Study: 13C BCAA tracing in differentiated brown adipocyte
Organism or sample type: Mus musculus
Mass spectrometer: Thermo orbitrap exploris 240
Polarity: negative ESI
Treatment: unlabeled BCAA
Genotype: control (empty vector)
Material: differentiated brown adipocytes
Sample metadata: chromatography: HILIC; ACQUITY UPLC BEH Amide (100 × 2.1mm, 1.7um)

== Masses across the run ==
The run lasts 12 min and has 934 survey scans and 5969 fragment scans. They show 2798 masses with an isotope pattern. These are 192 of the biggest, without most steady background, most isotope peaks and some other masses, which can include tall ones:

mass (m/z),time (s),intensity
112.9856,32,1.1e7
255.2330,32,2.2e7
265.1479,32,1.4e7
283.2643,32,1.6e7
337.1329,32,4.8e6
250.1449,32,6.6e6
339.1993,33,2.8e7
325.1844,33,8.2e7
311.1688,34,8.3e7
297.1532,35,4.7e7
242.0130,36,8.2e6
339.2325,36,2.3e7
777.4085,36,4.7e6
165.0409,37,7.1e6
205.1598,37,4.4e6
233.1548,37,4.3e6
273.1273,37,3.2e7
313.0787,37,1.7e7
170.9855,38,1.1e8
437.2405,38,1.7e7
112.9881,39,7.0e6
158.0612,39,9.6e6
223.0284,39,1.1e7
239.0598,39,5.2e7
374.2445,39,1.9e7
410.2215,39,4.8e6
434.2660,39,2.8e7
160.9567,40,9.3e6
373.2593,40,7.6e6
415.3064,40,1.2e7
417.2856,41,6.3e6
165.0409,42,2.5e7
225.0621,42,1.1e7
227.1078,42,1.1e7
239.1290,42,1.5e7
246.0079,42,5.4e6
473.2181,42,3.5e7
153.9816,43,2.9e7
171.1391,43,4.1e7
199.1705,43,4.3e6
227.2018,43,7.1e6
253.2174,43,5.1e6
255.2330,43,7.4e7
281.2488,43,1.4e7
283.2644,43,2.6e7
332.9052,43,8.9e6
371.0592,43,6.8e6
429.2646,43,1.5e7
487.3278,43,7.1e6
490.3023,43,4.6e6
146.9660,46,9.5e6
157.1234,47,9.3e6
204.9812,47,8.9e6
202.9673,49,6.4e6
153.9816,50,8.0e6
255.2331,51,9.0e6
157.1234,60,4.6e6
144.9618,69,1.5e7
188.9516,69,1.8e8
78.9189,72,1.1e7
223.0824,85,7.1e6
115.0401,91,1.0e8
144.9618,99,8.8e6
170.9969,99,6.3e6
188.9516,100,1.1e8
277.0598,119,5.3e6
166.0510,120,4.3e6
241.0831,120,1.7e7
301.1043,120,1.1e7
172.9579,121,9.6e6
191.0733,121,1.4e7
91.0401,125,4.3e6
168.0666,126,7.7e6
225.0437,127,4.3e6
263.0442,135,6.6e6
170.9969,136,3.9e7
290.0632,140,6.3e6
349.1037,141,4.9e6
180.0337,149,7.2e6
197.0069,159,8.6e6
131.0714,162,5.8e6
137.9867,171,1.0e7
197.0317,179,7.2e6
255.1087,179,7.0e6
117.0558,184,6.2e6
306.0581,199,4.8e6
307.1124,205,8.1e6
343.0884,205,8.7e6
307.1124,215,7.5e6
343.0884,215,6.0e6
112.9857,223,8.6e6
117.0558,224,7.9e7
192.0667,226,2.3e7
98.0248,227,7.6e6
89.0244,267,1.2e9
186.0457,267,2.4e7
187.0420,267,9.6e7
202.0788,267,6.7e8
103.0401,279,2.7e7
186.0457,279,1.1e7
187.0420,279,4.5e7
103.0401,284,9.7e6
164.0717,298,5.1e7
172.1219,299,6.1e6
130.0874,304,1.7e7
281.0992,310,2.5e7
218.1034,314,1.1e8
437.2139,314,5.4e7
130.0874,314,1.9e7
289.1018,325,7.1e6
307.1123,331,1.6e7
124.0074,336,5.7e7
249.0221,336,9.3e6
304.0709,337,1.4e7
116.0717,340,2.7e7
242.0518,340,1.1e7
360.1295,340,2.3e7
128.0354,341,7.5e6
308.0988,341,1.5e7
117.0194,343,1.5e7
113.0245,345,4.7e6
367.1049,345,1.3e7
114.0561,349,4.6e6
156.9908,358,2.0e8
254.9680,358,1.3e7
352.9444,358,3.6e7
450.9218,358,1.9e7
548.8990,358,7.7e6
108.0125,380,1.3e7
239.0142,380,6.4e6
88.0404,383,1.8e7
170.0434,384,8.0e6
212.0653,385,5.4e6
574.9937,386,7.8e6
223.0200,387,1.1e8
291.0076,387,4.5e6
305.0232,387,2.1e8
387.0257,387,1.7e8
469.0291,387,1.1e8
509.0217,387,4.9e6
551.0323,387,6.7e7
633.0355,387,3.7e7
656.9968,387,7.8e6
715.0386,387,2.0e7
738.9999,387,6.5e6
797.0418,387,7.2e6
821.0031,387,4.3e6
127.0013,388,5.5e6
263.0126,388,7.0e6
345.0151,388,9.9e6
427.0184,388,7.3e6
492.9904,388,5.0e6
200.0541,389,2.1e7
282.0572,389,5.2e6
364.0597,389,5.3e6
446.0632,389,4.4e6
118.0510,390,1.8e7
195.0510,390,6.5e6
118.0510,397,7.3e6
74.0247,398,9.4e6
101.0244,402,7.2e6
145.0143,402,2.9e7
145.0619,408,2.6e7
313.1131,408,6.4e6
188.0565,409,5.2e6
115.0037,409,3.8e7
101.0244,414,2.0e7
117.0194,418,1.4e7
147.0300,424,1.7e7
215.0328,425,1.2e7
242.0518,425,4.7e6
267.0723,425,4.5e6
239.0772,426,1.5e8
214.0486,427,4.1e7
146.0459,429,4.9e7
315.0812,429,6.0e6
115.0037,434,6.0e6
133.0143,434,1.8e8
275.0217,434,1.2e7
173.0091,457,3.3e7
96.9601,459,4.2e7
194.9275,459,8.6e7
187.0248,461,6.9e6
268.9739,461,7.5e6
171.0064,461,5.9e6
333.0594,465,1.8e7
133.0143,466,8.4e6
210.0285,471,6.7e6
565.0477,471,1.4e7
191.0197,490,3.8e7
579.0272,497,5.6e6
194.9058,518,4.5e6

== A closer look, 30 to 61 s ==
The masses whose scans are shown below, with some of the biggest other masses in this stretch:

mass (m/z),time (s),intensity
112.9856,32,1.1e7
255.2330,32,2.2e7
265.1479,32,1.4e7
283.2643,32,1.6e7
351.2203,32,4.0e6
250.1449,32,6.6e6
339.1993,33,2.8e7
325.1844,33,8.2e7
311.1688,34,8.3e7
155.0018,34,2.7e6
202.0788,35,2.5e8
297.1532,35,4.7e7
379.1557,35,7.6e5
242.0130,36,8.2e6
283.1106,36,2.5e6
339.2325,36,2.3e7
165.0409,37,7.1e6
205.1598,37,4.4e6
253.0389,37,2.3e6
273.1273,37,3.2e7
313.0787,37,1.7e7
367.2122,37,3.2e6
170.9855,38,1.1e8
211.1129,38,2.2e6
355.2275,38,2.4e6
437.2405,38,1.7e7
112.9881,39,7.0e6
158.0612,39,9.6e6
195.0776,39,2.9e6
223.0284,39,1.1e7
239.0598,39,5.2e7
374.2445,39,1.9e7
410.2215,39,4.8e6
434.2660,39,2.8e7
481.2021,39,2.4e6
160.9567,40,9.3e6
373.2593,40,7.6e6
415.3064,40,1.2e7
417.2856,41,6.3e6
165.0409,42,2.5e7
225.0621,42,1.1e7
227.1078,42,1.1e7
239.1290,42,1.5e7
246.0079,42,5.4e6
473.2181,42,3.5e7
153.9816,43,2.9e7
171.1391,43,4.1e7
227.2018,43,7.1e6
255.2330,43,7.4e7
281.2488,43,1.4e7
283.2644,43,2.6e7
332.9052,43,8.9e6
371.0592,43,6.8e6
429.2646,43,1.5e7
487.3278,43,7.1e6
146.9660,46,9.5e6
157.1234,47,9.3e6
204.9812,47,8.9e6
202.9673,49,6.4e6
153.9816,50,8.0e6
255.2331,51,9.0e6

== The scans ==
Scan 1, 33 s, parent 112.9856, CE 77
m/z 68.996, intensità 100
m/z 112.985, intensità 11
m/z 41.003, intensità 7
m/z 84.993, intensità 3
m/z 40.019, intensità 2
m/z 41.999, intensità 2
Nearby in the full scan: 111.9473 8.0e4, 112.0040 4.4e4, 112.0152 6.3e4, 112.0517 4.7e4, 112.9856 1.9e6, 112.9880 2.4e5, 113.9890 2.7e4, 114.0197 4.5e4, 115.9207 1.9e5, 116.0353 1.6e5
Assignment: [M-H]- of C2HF3O2, probably Trifluoroacetic acid, O=C(O)C(F)(F)F. Estimated probability 0.82. Likely class: Carboxylic acids and derivatives.
Fragment ions: 112.985 = C2F3O2- precursor; 68.996 = CF3-
Chance of each structure for C2HF3O2 [M-H]-: 0.82 Trifluoroacetic acid, O=C(O)C(F)(F)F; 0.18 something else

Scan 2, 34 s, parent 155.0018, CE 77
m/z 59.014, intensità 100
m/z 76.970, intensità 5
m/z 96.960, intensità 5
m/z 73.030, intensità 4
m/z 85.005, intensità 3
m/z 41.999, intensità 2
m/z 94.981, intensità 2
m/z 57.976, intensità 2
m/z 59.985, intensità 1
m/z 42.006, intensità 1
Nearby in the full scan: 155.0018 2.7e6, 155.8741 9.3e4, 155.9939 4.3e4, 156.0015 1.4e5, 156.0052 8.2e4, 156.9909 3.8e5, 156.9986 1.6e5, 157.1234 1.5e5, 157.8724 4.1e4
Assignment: Ion formula probably C3H7O5S-. The call may need more than this one scan. Estimated probability 0.84.
Fragment ions: 96.960 = HO4S-; 76.970 = CHO2S-; 73.030 = C3H5O2-; 59.014 = C2H3O2-
Chance of each structure for C3H8O5S [M-H]-: 0.45 LLQ, O=S(=O)(O)CC(O)CO; 0.03 2,2-dihydroxypropane-1-sulfonic acid, CC(O)(O)CS(=O)(=O)O; 0.52 something else

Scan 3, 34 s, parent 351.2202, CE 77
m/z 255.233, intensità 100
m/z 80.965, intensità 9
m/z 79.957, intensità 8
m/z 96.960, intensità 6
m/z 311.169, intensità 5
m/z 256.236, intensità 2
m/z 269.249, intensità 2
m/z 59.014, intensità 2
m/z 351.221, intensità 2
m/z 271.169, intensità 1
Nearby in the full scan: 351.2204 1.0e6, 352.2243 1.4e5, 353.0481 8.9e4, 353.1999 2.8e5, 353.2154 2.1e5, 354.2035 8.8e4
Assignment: Ion formula probably C17H35O5S-. Another ion of the same compound would help confirm this. Estimated probability 0.65.
Fragment ions: 351.221 = C17H35O5S- precursor; 255.233 = C16H31O2-; 96.960 = HO4S-; 80.965 = HO3S-

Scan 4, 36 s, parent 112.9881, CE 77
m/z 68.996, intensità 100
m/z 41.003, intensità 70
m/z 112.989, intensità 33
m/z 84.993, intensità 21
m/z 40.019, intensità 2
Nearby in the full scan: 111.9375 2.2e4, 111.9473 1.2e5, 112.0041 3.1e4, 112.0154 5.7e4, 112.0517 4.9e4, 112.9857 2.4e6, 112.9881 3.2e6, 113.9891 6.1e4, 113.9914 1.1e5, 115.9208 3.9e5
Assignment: Likely formula C4H2O4 ([M-H]-, ion C4HO4-).

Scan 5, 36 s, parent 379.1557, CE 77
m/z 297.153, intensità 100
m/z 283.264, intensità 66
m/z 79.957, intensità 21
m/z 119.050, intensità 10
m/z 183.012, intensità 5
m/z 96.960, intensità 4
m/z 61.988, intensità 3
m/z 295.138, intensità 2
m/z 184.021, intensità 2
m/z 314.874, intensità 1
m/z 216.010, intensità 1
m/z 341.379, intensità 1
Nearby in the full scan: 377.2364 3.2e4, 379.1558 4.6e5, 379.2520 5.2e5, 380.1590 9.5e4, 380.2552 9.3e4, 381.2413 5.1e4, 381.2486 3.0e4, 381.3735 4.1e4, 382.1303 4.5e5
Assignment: Ion formula probably C18H28NaO5S-. Another ion of the same compound would help confirm this. Estimated probability 0.60. The spectrum may be mixed.
Fragment ions: 297.153 = C16H25O3S-; 183.012 = C8H7O3S-; 119.050 = C8H7O-; 96.960 = HO4S-

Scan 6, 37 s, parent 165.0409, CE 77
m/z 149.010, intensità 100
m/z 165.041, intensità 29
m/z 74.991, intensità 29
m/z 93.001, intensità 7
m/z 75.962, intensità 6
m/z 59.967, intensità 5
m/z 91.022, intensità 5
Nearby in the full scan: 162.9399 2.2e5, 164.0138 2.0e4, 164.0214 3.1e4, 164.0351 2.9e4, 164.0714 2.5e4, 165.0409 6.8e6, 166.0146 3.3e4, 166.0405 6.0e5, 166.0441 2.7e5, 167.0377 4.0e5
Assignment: Candidate ion formulas, none certain: C6H13OS2-, score 0.41.

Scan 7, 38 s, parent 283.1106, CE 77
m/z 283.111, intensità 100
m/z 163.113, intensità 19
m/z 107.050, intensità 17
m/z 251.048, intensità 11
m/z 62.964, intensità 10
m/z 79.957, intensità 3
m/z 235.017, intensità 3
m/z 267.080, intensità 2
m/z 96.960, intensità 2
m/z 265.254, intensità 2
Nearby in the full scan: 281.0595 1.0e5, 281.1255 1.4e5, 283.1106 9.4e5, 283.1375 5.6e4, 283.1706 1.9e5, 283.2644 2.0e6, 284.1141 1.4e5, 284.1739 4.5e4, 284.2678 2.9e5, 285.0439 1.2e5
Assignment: Small ions: 163.113 C11H15O-, 107.050 C7H7O-. The spectrum may be mixed.

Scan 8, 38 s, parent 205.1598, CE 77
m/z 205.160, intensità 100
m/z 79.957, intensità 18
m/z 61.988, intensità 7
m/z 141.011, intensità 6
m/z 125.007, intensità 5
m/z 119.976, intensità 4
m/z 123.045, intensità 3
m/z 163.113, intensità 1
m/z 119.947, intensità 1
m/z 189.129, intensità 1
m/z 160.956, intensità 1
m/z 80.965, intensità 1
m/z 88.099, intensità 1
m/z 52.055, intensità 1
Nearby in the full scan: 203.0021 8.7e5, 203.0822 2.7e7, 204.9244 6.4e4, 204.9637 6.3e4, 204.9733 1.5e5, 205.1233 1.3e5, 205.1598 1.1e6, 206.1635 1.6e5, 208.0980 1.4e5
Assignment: Composition C14H21O-; not identified further.

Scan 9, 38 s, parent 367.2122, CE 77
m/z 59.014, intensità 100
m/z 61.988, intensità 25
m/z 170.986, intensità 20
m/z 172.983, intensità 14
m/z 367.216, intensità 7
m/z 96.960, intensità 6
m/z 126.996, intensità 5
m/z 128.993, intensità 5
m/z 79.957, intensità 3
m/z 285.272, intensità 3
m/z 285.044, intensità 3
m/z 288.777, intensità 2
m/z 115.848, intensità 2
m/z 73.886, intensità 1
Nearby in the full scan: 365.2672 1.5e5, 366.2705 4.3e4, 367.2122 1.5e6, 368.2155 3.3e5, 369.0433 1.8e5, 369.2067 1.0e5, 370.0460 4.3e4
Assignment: Small ions: 59.014 C2H3O2-. Candidate ion formulas, none certain: C20H31O6-, score 0.42.

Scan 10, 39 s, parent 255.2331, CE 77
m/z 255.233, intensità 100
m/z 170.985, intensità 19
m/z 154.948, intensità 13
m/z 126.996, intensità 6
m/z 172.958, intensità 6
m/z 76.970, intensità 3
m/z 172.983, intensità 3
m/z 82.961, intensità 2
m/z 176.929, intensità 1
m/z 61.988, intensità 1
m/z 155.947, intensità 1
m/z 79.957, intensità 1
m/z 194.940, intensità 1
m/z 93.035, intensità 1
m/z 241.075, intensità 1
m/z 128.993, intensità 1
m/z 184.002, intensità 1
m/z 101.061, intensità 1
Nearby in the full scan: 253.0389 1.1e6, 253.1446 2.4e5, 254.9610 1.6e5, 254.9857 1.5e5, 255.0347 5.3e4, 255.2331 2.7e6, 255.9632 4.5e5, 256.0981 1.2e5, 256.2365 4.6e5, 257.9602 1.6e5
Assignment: Likely formula C16H32O2 ([M-H]-, ion C16H31O2-).

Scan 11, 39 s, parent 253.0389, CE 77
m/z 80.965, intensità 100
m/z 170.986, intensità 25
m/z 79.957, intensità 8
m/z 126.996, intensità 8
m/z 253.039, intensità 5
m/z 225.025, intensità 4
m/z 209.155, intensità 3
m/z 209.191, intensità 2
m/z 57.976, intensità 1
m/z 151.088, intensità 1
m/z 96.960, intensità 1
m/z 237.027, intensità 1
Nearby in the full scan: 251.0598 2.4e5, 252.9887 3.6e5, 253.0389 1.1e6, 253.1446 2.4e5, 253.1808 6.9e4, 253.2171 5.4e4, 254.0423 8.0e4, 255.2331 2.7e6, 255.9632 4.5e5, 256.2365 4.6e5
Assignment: Likely formula C8H14O7S ([M-H]-, ion C8H13O7S-). Estimated probability 0.87.
Fragment ions: 253.039 = C8H13O7S- precursor; 80.965 = HO3S-
Chance of each structure for C8H14O7S [M-H]-: 0.14 1,4-diethoxy-1,4-dioxobutane-2-sulfonic acid, CCOC(=O)CC(C(=O)OCC)S(=O)(=O)O; 0.86 something else

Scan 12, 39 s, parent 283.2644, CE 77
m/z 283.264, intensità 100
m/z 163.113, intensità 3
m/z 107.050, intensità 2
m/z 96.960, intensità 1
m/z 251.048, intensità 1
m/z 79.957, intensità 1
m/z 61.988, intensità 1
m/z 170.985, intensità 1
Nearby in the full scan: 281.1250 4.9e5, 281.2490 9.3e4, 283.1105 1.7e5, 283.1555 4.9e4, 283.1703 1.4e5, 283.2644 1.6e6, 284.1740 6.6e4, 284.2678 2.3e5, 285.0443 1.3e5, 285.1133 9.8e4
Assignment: Composition C18H35O2-; not identified further. A better scan would help confirm this.

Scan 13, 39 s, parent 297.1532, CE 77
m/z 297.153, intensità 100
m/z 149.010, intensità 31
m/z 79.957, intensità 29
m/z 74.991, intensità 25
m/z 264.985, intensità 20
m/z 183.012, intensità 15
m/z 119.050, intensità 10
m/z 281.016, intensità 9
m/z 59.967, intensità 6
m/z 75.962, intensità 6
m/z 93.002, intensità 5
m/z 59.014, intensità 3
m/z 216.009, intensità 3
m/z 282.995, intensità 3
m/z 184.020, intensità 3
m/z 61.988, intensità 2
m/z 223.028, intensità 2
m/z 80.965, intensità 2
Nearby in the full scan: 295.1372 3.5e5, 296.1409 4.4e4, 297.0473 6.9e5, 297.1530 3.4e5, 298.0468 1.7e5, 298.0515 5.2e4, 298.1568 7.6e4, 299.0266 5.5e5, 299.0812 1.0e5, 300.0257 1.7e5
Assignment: Likely formula C16H26O3S ([M-H]-, ion C16H25O3S-). Estimated probability 0.93. Likely class: Benzene and substituted derivatives. A better scan would help confirm this. The spectrum may be mixed.
Fragment ions: 297.153 = C16H25O3S- precursor; 183.012 = C8H7O3S-; 119.050 = C8H7O-; 93.002 = C2H5O2S-; 80.965 = HO3S-; 74.991 = C2H3OS-; 59.014 = C2H3O2-
Chance of each structure for C16H26O3S [M-H]-: 0.23 4-decan-3-ylbenzenesulfonic acid, CCCCCCCC(CC)c1ccc(S(=O)(=O)O)cc1; 0.12 4-decan-5-ylbenzenesulfonic acid, CCCCCC(CCCC)c1ccc(S(=O)(=O)O)cc1; 0.09 C10-LAS, CCCCCCC(CCC)c1ccc(S(=O)(=O)O)cc1; 0.08 4-decan-2-ylbenzenesulfonic acid, CCCCCCCCC(C)c1ccc(S(=O)(=O)O)cc1; 0.48 something else

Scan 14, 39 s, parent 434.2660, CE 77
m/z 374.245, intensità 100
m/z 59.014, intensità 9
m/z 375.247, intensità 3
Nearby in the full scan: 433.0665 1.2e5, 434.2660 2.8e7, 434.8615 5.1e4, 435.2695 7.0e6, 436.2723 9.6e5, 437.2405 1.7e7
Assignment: Likely formula C21H33N3O3 ([M+CH3COO]-, ion C23H36N3O5-). Estimated probability 0.78. Likely class: Benzene and substituted derivatives.
Fragment ions: 374.245 = C21H32N3O3-; 59.014 = C2H3O2-
Chance of each structure for C21H33N3O3 [M+CH3COO]-: 0.49 CC(C)(C)C(=O)Nc1cc(NC(=O)C(C)(C)C)cc(NC(=O)C(C)(C)C)c1; 0.04 N-[3,5-bis(3-methylbutanoylamino)phenyl]-3-methylbutanamide, CC(C)CC(=O)Nc1cc(NC(=O)CC(C)C)cc(NC(=O)CC(C)C)c1; 0.47 something else

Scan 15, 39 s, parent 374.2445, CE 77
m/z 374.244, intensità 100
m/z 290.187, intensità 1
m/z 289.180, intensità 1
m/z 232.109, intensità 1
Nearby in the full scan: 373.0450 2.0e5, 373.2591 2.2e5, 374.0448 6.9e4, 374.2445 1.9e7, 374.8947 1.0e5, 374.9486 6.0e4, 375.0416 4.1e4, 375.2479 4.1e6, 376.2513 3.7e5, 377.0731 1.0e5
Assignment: Appears at about the same time as scan 14, and the two masses fit one molecule, C21H33N3O3, as [M+CH3COO]- there and [M-H]- here. So this ion is probably C21H32N3O3-.
Fragment ions: 374.244 = C21H32N3O3- precursor; 290.187 = C16H24N3O2-; 289.180 = C16H23N3O2-•; 232.109 = C12H14N3O2-
Chance of each structure for C21H33N3O3 [M-H]-: 0.46 CC(C)(C)C(=O)Nc1cc(NC(=O)C(C)(C)C)cc(NC(=O)C(C)(C)C)c1; 0.07 CC(C)(C)C(=O)Nc1ccc(NC(=O)C(C)(C)C)c(NC(=O)C(C)(C)C)c1; 0.05 N-[3,5-bis(2-methylbutanoylamino)phenyl]-2-methylbutanamide, CCC(C)C(=O)Nc1cc(NC(=O)C(C)CC)cc(NC(=O)C(C)CC)c1; 0.42 something else

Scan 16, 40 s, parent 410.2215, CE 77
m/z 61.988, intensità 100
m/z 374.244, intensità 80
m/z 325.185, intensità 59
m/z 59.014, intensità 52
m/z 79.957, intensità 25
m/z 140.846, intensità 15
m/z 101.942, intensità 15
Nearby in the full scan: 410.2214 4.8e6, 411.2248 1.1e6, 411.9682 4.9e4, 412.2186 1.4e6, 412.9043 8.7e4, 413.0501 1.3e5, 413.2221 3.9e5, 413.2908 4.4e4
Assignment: Comes out with scan 14, and together they fit one molecule, C21H33N3O3, as [M+CH3COO]- there and [M+Cl]- here. So this ion is probably C21H33ClN3O3-.
Fragment ions: 374.244 = C21H32N3O3-; 59.014 = C2H3O2-

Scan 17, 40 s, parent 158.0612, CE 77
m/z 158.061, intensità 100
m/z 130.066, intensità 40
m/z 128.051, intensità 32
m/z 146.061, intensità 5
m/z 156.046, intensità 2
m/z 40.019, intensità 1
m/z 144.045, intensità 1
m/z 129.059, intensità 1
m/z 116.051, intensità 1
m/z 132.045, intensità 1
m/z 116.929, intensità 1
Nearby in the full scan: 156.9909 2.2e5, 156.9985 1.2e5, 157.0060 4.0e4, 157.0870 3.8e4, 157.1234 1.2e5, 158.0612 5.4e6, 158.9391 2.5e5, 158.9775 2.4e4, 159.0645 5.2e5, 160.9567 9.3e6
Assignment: Indole-3-acetaldehyde, C10H9NO, [M-H]-, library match (level 2). SMILES O=CCc1c[nH]c2ccccc12. Compound class: Indoles and derivatives.
Fragment ions: 158.061 = C10H8NO- precursor; 144.045 = C9H6NO-; 130.066 = C9H8N-; 128.051 = C9H6N-

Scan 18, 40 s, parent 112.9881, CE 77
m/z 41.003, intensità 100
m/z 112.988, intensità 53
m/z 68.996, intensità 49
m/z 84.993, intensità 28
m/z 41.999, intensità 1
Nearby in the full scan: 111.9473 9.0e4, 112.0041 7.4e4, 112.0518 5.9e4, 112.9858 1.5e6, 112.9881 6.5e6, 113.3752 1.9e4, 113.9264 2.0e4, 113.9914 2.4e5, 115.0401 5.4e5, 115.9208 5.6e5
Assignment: Likely formula C4H2O4 ([M-H]-, ion C4HO4-). Estimated probability 0.99.
Fragment ions: 112.988 = C4HO4- precursor; 84.993 = C3HO3-; 41.003 = C2HO-
Chance of each structure for C4H2O4 [M-H]-: 0.12 1,4-dioxine-2,3-dione, O=c1occoc1=O; 0.09 O=C1C=C(O)OC1=O (in silico); 0.09 4-hydroxyfuran-2,3-dione, O=C1OC=C(O)C1=O; 0.70 something else

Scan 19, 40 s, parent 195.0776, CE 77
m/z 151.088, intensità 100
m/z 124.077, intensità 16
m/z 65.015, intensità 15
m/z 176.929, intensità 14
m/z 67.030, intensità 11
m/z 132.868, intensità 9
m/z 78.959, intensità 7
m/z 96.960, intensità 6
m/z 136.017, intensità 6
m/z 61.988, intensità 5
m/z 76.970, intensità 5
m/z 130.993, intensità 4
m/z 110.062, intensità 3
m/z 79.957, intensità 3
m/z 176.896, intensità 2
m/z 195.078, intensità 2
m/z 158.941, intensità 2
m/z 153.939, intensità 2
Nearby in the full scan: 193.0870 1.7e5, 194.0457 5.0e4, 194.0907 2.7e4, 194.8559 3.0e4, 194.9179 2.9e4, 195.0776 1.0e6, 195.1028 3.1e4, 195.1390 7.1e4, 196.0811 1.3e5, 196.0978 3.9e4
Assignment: Likely formula C9H12N2O3 ([M-H]-, ion C9H11N2O3-). Estimated probability 0.96.
Fragment ions: 195.078 = C9H11N2O3- precursor; 151.088 = C8H11N2O-; 124.077 = C7H10NO-; 67.030 = C3H3N2-; 65.015 = C3HN2-

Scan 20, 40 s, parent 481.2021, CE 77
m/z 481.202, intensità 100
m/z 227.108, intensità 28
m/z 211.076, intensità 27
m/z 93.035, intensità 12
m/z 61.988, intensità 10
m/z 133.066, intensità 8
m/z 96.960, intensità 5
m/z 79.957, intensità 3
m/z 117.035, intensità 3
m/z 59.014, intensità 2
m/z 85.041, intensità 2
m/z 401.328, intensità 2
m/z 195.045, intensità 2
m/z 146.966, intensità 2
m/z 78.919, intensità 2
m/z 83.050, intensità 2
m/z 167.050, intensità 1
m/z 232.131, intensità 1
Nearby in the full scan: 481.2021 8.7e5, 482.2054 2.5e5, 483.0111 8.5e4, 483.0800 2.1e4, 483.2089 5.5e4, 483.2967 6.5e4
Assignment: Composition C31H29O5-; not identified further. Estimated probability 0.99. Likely class: Benzene and substituted derivatives.
Fragment ions: 481.202 = C31H29O5- precursor; 227.108 = C15H15O2-; 211.076 = C14H11O2-; 195.045 = C13H7O2-; 167.050 = C12H7O-; 133.066 = C9H9O-; 117.035 = C8H5O-; 93.035 = C6H5O-; 83.050 = C5H7O-; 59.014 = C2H3O2-

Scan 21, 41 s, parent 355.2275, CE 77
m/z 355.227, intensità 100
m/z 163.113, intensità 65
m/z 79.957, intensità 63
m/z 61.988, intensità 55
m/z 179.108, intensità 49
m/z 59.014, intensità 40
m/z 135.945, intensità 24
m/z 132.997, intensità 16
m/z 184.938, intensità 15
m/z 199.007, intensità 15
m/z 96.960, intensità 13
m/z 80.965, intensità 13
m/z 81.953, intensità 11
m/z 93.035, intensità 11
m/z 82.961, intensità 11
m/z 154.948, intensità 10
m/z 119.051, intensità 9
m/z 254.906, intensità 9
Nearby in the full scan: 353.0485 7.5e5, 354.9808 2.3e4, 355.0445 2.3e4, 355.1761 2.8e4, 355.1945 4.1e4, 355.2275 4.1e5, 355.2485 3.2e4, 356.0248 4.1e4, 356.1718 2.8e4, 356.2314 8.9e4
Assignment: Composition C23H31O3-; not identified further.

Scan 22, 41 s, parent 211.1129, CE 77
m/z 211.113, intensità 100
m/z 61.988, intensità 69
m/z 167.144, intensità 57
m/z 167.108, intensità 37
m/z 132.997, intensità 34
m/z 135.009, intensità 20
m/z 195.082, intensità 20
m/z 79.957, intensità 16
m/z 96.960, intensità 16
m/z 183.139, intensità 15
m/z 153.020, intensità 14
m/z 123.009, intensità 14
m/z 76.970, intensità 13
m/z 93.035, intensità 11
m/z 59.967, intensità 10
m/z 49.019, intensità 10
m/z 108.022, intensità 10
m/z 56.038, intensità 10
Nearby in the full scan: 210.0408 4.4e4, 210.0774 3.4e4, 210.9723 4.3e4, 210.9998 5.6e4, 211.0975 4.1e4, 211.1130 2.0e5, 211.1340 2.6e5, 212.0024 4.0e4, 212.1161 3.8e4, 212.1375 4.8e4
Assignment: Composition C15H15O-; not identified further. A better scan would help confirm this. The spectrum may be mixed.

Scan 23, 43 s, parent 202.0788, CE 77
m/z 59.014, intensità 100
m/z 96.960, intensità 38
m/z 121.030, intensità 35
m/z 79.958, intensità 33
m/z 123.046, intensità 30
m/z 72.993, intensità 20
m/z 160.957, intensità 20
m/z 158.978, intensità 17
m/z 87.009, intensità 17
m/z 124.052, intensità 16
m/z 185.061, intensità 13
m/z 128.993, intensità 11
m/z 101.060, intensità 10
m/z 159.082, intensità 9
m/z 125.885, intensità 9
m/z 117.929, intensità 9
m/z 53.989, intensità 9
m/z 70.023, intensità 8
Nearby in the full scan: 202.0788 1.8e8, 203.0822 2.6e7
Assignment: Small ions: 124.052 C5H6N3O-.

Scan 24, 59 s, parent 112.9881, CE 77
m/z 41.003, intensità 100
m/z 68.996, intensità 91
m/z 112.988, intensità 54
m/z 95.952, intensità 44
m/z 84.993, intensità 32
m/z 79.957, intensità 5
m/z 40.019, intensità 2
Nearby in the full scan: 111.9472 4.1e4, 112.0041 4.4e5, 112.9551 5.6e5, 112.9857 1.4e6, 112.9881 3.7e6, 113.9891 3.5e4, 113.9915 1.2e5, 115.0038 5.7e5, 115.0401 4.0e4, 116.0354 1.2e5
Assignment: Likely formula C4H2O4 ([M-H]-, ion C4HO4-).

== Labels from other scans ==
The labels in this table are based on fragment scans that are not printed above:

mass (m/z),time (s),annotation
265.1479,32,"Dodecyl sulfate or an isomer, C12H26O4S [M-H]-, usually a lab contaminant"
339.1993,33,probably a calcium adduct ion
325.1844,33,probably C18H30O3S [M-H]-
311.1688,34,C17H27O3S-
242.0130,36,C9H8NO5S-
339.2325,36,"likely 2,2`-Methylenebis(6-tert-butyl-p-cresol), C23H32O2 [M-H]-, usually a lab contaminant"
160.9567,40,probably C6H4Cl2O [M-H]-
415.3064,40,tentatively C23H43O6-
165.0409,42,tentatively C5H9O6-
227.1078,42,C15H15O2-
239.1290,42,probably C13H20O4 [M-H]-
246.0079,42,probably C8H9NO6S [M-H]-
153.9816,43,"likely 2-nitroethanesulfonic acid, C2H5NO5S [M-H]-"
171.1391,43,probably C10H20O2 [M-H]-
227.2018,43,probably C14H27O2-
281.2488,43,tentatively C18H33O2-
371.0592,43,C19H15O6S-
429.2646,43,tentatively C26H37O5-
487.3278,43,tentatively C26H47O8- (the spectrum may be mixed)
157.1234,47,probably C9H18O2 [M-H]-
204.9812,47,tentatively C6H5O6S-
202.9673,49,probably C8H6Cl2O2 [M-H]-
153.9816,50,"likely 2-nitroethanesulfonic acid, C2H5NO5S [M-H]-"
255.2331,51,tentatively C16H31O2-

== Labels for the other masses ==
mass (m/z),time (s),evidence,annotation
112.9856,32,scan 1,"likely Trifluoroacetic acid, C2HF3O2 [M-H]-, usually a lab contaminant"
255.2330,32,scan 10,probably C16H32O2 [M-H]-
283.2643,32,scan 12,probably C18H35O2-
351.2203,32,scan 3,tentatively C17H35O5S-
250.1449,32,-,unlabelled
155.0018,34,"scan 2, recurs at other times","tentatively C3H7O5S- (perhaps background, or a peak's tail)"
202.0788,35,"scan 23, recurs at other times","unlabelled (perhaps background, or a peak's tail)"
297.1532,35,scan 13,probably C16H26O3S [M-H]- (the spectrum may be mixed)
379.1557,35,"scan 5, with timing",probably [M-H+CH3COONa]- of the molecule that gives 297.1532 (C16H26O3S)
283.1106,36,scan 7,unlabelled
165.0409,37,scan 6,unlabelled
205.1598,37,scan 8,probably C14H21O-
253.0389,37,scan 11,probably C8H14O7S [M-H]-
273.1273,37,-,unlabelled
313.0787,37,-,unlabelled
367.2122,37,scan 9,unlabelled
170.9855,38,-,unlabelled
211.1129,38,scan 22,probably C15H15O- (the spectrum may be mixed)
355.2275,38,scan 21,probably C23H31O3-
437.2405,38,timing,probably [M+NO3]- of the molecule that gives 434.2660 (C21H33N3O3)
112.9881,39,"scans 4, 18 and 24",probably C4H2O4 [M-H]-
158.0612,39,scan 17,"putatively Indole-3-acetaldehyde, C10H9NO [M-H]-"
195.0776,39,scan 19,probably C9H12N2O3 [M-H]-
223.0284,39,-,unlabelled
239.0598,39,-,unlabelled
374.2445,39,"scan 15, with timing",probably [M-H]- of the molecule that gives 434.2660 (C21H33N3O3)
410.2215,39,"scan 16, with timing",probably [M+Cl]- of the molecule that gives 434.2660 (C21H33N3O3)
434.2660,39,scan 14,probably C21H33N3O3 [M+CH3COO]-
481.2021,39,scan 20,C31H29O5-
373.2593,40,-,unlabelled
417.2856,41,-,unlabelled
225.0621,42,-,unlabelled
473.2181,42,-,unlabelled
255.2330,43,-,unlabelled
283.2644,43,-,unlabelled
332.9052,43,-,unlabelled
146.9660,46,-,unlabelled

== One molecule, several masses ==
- At 35 s, 2 masses probably come from one molecule, C16H26O3S: 297.1532 [M-H]- and 379.1557 [M-H+CH3COONa]-.
- At 39 s, 4 masses probably come from one molecule, C21H33N3O3: 434.2660 [M+CH3COO]-, 374.2445 [M-H]-, 410.2215 [M+Cl]- and 437.2405 [M+NO3]-.